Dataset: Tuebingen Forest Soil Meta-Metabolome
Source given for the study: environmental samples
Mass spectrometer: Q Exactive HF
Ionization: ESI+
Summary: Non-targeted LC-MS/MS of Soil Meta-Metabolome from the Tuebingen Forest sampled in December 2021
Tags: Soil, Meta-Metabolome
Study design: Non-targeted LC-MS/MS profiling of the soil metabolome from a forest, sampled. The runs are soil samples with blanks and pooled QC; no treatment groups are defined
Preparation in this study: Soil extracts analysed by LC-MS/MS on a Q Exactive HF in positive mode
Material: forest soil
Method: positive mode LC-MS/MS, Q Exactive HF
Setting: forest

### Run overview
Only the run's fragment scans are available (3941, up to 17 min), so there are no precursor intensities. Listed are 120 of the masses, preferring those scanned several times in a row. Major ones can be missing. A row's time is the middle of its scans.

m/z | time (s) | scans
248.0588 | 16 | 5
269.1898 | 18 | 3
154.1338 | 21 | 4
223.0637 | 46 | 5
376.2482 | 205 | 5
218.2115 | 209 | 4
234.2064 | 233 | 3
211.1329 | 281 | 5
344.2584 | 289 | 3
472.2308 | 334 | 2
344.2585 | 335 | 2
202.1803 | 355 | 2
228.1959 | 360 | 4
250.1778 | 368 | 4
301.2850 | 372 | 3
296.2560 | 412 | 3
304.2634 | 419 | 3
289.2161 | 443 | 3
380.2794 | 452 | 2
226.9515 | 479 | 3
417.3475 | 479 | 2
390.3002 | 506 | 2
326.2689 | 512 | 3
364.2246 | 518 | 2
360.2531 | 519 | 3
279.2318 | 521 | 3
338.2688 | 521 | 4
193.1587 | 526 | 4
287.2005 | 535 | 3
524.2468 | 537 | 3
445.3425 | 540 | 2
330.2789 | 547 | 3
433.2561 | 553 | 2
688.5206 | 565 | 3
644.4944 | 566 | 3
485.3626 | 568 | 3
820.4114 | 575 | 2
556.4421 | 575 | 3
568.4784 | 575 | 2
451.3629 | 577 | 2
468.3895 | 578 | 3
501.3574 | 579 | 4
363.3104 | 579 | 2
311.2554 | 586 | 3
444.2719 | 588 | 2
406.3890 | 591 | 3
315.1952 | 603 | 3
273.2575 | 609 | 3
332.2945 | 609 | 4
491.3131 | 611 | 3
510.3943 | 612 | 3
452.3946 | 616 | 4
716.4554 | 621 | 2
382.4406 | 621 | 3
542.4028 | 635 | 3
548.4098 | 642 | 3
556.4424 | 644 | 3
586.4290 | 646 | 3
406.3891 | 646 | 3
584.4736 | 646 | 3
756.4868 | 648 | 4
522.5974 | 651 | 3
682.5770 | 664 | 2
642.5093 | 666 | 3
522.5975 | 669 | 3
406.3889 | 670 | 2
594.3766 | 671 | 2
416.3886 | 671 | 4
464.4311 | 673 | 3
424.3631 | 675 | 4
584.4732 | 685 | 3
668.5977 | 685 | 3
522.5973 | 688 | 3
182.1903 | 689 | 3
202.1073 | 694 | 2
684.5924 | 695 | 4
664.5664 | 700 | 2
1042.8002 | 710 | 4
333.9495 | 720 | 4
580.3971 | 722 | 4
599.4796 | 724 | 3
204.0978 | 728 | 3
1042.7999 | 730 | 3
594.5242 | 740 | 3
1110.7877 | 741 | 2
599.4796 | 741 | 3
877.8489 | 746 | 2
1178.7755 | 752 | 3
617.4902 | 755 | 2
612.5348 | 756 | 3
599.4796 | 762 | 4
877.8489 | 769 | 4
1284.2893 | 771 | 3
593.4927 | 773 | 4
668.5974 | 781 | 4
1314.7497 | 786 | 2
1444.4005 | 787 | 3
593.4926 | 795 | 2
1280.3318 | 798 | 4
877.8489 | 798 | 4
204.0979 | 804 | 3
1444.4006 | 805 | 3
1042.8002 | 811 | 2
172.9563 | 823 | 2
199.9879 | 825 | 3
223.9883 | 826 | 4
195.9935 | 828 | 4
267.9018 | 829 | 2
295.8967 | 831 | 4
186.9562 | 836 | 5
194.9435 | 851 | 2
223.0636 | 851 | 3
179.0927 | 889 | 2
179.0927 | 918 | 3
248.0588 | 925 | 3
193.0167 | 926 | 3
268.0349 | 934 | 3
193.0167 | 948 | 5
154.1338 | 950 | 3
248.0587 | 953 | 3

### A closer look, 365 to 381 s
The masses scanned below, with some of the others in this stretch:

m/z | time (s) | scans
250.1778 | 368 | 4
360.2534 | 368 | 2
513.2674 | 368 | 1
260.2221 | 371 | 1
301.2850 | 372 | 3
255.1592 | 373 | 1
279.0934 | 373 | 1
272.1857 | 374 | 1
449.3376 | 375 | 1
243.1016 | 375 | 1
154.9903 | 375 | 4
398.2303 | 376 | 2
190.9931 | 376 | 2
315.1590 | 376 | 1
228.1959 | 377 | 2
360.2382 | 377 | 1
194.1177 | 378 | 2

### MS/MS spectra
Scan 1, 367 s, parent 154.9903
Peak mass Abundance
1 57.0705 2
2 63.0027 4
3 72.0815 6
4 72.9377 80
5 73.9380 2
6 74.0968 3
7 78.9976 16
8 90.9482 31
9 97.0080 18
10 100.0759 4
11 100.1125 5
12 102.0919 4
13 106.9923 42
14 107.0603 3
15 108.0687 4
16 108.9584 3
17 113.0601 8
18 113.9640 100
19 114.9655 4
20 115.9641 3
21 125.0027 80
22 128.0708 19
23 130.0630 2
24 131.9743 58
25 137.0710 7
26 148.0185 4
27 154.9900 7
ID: Reads as iron adduct ion (FeC4H7N2O+). Estimated probability 0.90.

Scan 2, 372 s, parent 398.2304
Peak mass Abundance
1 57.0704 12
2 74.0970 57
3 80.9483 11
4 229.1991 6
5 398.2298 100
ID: Ion C22H33NNaO4+, likely [M+Na]+ of C22H33NO4; structure open. This scan alone may not settle the call. Estimated probability 0.81.
Annotated peaks:
- 57.0704: C4H9+
- 74.0970: C4H12N+
- 398.2298: precursor

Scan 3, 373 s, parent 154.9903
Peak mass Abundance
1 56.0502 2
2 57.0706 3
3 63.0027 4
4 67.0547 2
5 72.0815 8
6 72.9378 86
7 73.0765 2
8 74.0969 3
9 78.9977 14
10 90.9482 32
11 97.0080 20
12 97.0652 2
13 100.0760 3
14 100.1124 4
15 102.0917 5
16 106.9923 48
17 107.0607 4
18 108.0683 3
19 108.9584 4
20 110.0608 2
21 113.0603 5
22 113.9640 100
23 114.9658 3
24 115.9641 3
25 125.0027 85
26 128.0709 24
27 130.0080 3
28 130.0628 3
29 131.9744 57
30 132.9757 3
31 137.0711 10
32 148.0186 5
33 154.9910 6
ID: Reads as iron adduct ion (FeC4H7N2O+). Estimated probability 0.90.

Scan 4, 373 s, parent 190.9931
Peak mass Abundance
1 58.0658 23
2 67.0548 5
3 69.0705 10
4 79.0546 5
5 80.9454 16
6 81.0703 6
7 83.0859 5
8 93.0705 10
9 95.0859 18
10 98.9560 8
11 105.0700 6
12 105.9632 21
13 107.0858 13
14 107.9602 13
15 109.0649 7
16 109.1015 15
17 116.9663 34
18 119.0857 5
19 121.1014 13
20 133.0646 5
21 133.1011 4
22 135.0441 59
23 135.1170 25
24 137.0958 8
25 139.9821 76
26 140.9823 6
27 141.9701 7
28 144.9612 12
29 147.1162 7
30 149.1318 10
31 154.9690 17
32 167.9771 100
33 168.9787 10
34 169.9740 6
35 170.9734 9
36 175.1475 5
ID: Likely inorganic or metal-containing ion. Estimated probability 0.80.

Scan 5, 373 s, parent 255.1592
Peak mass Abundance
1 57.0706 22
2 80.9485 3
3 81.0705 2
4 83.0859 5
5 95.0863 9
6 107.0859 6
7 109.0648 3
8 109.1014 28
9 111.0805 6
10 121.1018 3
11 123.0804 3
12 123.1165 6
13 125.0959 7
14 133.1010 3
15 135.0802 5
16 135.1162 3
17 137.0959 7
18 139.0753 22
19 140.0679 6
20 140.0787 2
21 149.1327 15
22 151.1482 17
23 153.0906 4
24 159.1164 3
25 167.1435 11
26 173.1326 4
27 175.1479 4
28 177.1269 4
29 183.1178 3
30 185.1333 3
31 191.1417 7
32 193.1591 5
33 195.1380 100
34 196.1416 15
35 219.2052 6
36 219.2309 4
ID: Ion C14H23O4+, likely [M+H]+ of C14H22O4; structure open. Estimated probability 0.89.
Annotated peaks:
- 57.0706: C4H9+
- 83.0859: C6H11+
- 95.0863: C7H11+
- 107.0859: C8H11+
- 109.1014: C8H13+
- 111.0805: C7H11O+
- 123.1165: C9H15+
- 125.0959: C8H13O+
- 135.0802: C9H11O+
- 137.0959: C9H13O+
- 139.0753: C8H11O2+
- 149.1327: C11H17+
- 151.1482: C11H19+
- 153.0906: C9H13O2+
- 167.1435: C11H19O+
- 173.1326: C13H17+
- 175.1479: C13H19+
- 193.1591: C13H21O+
- 195.1380: C12H19O2+

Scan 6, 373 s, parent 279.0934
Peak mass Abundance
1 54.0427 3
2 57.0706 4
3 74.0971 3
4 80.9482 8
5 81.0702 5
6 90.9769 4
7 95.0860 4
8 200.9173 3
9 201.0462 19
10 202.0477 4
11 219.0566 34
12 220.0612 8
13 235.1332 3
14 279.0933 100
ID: Tentative composition C18H16OP+.

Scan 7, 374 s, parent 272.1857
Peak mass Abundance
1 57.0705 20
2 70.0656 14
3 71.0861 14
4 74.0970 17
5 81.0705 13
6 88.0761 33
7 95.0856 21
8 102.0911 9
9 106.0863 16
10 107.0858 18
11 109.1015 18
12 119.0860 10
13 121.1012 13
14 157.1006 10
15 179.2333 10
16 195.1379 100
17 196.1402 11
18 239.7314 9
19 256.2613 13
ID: Elutes with scan 5, and the two masses fit one molecule, C14H22O4, as [M+H]+ there and [M+NH4]+ here. The ion is then C14H26NO4+.
Annotated peaks:
- 57.0705: C4H9+
- 70.0656: C4H8N+
- 71.0861: C5H11+
- 74.0970: C4H12N+
- 81.0705: C6H9+
- 88.0761: C4H10NO+
- 95.0856: C7H11+
- 102.0911: C5H12NO+
- 106.0863: C4H12NO2+
- 107.0858: C8H11+
- 109.1015: C8H13+
- 119.0860: C9H11+
- 121.1012: C9H13+
- 157.1006: C12H13+
- 195.1379: C12H19O2+
Ranked candidates for C14H22O4 [M+NH4]+:
- 4-octyl-3,3a,4,6a-tetrahydrofuro[2,3-c]furan-2,6-dione, CCCCCCCCC1OC(=O)C2OC(=O)CC12 (0.10)
- CC(=O)OC1CC2CC(C3CCCCC3)OC2O1 (0.09)
- CC(=O)OC1CCC2CC3(CCC21C)OCCO3 (0.05)
- not listed (0.76)

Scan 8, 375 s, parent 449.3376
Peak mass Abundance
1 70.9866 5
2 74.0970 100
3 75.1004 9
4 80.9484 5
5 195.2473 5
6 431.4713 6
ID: Tentative composition C26H45N2O4+. This ion alone may not settle the call. Estimated probability 0.54.
Annotated peaks:
- 74.0970: C4H12N+

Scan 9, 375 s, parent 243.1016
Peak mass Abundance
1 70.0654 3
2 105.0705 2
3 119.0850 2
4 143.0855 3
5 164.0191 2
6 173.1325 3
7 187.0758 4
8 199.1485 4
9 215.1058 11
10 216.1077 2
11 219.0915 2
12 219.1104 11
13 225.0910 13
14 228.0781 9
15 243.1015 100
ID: Mass differences fit H2O to 225.0910. Low-mass fragments fit 143.0855 C11H11+, 70.0654 C4H8N+.

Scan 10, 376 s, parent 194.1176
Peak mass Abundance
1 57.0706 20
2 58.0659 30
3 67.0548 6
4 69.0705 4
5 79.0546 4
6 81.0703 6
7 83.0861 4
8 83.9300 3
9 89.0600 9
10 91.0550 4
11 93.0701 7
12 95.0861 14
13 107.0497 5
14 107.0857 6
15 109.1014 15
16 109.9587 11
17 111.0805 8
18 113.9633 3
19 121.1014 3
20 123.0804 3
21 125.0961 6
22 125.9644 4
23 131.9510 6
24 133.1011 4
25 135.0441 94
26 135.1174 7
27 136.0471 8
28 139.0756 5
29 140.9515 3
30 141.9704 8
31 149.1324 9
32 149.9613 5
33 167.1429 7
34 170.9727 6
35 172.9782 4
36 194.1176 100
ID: Ion C11H16NO2+, likely [M]+ of C11H16NO2; structure open. Estimated probability 0.77.
Annotated peaks:
- 57.0706: C4H9+
- 58.0659: C3H8N+
- 67.0548: C5H7+
- 69.0705: C5H9+
- 79.0546: C6H7+
- 81.0703: C6H9+
- 83.0861: C6H11+
- 91.0550: C7H7+
- 93.0701: C7H9+
- 95.0861: C7H11+
- 107.0497: C7H7O+
- 107.0857: C8H11+
- 109.1014: C8H13+
- 111.0805: C7H11O+
- 125.0961: C8H13O+
- 133.1011: C10H13+
- 135.0441: C8H7O2+
- 135.1174: C10H15+
- 139.0756: C8H11O2+
- 194.1176: precursor
Ranked candidates for C11H16NO2 [M]+:
- (4-carboxyphenyl)methyl-trimethylazanium, C[N+](C)(C)Cc1ccc(C(=O)O)cc1 (0.46)
- not listed (0.54)

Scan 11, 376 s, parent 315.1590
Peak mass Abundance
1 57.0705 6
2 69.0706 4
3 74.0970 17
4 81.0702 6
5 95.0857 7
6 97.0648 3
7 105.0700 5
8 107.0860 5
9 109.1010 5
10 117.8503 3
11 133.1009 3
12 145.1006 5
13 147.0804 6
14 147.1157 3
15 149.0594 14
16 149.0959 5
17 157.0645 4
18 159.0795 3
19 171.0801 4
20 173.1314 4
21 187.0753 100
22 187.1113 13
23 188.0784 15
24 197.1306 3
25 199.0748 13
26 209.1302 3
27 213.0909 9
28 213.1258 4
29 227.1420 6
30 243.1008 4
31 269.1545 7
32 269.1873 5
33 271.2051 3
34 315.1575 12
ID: Ion C19H23O4+, likely [M+H]+ of C19H22O4; structure open. Estimated probability 0.76.
Annotated peaks:
- 57.0705: C4H9+
- 69.0706: C5H9+
- 81.0702: C6H9+
- 95.0857: C7H11+
- 105.0700: C8H9+
- 107.0860: C8H11+
- 109.1010: C8H13+
- 145.1006: C11H13+
- 147.0804: C10H11O+
- 149.0594: C9H9O2+
- 149.0959: C10H13O+
- 157.0645: C11H9O+
- 187.0753: C12H11O2+
- 187.1113: C13H15O+
- 199.0748: C13H11O2+
- 213.0909: C14H13O2+
- 269.1545: C18H21O2+
- 315.1575: precursor
Ranked candidates for C19H22O4 [M+H]+:
- CC(=O)c1ccc2c(c1)C(=O)CC1C(C)(C(=O)O)CCCC21C (0.53)
- not listed (0.47)

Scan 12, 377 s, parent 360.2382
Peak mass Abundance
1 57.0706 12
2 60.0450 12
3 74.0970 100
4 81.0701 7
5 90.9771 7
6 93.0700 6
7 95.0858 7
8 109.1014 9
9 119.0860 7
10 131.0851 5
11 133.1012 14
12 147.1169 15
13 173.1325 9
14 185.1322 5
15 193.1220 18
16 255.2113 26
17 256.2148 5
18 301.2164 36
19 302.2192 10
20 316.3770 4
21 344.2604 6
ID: Tentative composition C18H34NO6+. This scan alone may not settle the call. Estimated probability 0.75.
Annotated peaks:
- 57.0706: C4H9+
- 60.0450: C2H6NO+
- 74.0970: C4H12N+
- 81.0701: C6H9+
- 93.0700: C7H9+
- 95.0858: C7H11+
- 109.1014: C8H13+
- 119.0860: C9H11+
- 131.0851: C10H11+
- 133.1012: C10H13+
- 147.1169: C11H15+
- 173.1325: C13H17+
- 185.1322: C14H17+
- 193.1220: C12H17O2+

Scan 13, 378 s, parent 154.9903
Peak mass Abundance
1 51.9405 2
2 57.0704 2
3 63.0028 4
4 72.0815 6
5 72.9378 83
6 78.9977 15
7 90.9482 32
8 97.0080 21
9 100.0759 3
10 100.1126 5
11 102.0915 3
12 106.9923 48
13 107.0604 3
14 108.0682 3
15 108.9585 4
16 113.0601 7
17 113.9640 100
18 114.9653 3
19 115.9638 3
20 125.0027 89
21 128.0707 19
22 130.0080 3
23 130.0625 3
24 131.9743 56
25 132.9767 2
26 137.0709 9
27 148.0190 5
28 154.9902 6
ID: Reads as iron adduct ion (FeC4H7N2O+). Estimated probability 0.90.

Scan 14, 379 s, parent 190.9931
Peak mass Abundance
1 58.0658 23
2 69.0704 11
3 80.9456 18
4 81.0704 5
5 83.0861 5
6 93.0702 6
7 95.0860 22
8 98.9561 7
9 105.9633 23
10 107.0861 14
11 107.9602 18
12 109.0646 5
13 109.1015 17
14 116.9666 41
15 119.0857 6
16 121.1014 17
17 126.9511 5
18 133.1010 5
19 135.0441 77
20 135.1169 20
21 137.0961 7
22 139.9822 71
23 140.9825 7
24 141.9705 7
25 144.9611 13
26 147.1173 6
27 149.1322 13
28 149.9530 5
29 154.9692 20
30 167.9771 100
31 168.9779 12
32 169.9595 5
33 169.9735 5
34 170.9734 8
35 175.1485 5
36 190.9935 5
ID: Likely inorganic or metal-containing ion. Estimated probability 0.80.

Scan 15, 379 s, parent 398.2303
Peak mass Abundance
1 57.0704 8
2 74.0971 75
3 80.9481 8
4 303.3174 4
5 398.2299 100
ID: Ion C22H33NNaO4+, likely [M+Na]+ of C22H33NO4; structure open. This scan alone may not settle the call. Estimated probability 0.81.
Annotated peaks:
- 57.0704: C4H9+
- 74.0971: C4H12N+
- 398.2299: precursor

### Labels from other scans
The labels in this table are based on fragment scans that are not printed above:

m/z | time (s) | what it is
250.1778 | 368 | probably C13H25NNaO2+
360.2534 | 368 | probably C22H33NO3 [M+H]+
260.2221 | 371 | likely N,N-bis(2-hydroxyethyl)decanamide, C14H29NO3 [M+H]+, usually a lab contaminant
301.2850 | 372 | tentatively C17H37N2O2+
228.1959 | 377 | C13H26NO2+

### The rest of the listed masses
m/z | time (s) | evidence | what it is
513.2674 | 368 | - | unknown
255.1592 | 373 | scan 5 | probably C14H22O4 [M+H]+
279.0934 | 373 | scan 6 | tentatively C18H16OP+
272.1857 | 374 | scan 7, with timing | probably [M+NH4]+ of the molecule that gives 255.1592 (C14H22O4)
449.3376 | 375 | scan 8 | tentatively C26H45N2O4+
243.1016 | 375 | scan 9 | unknown
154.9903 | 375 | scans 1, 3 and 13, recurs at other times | probably an iron adduct ion (perhaps background, or a peak's tail)
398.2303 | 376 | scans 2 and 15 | probably C22H33NO4 [M+Na]+
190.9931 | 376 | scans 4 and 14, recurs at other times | probably an inorganic or metal-containing ion (perhaps background, or a peak's tail)
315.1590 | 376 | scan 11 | probably C19H22O4 [M+H]+
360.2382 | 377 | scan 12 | tentatively C18H34NO6+
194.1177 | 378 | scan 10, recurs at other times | probably C11H16NO2 [M]+ (perhaps background, or a peak's tail)

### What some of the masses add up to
- At 373 s, 2 masses probably come from one molecule, C14H22O4: 255.1592 [M+H]+ and 272.1857 [M+NH4]+.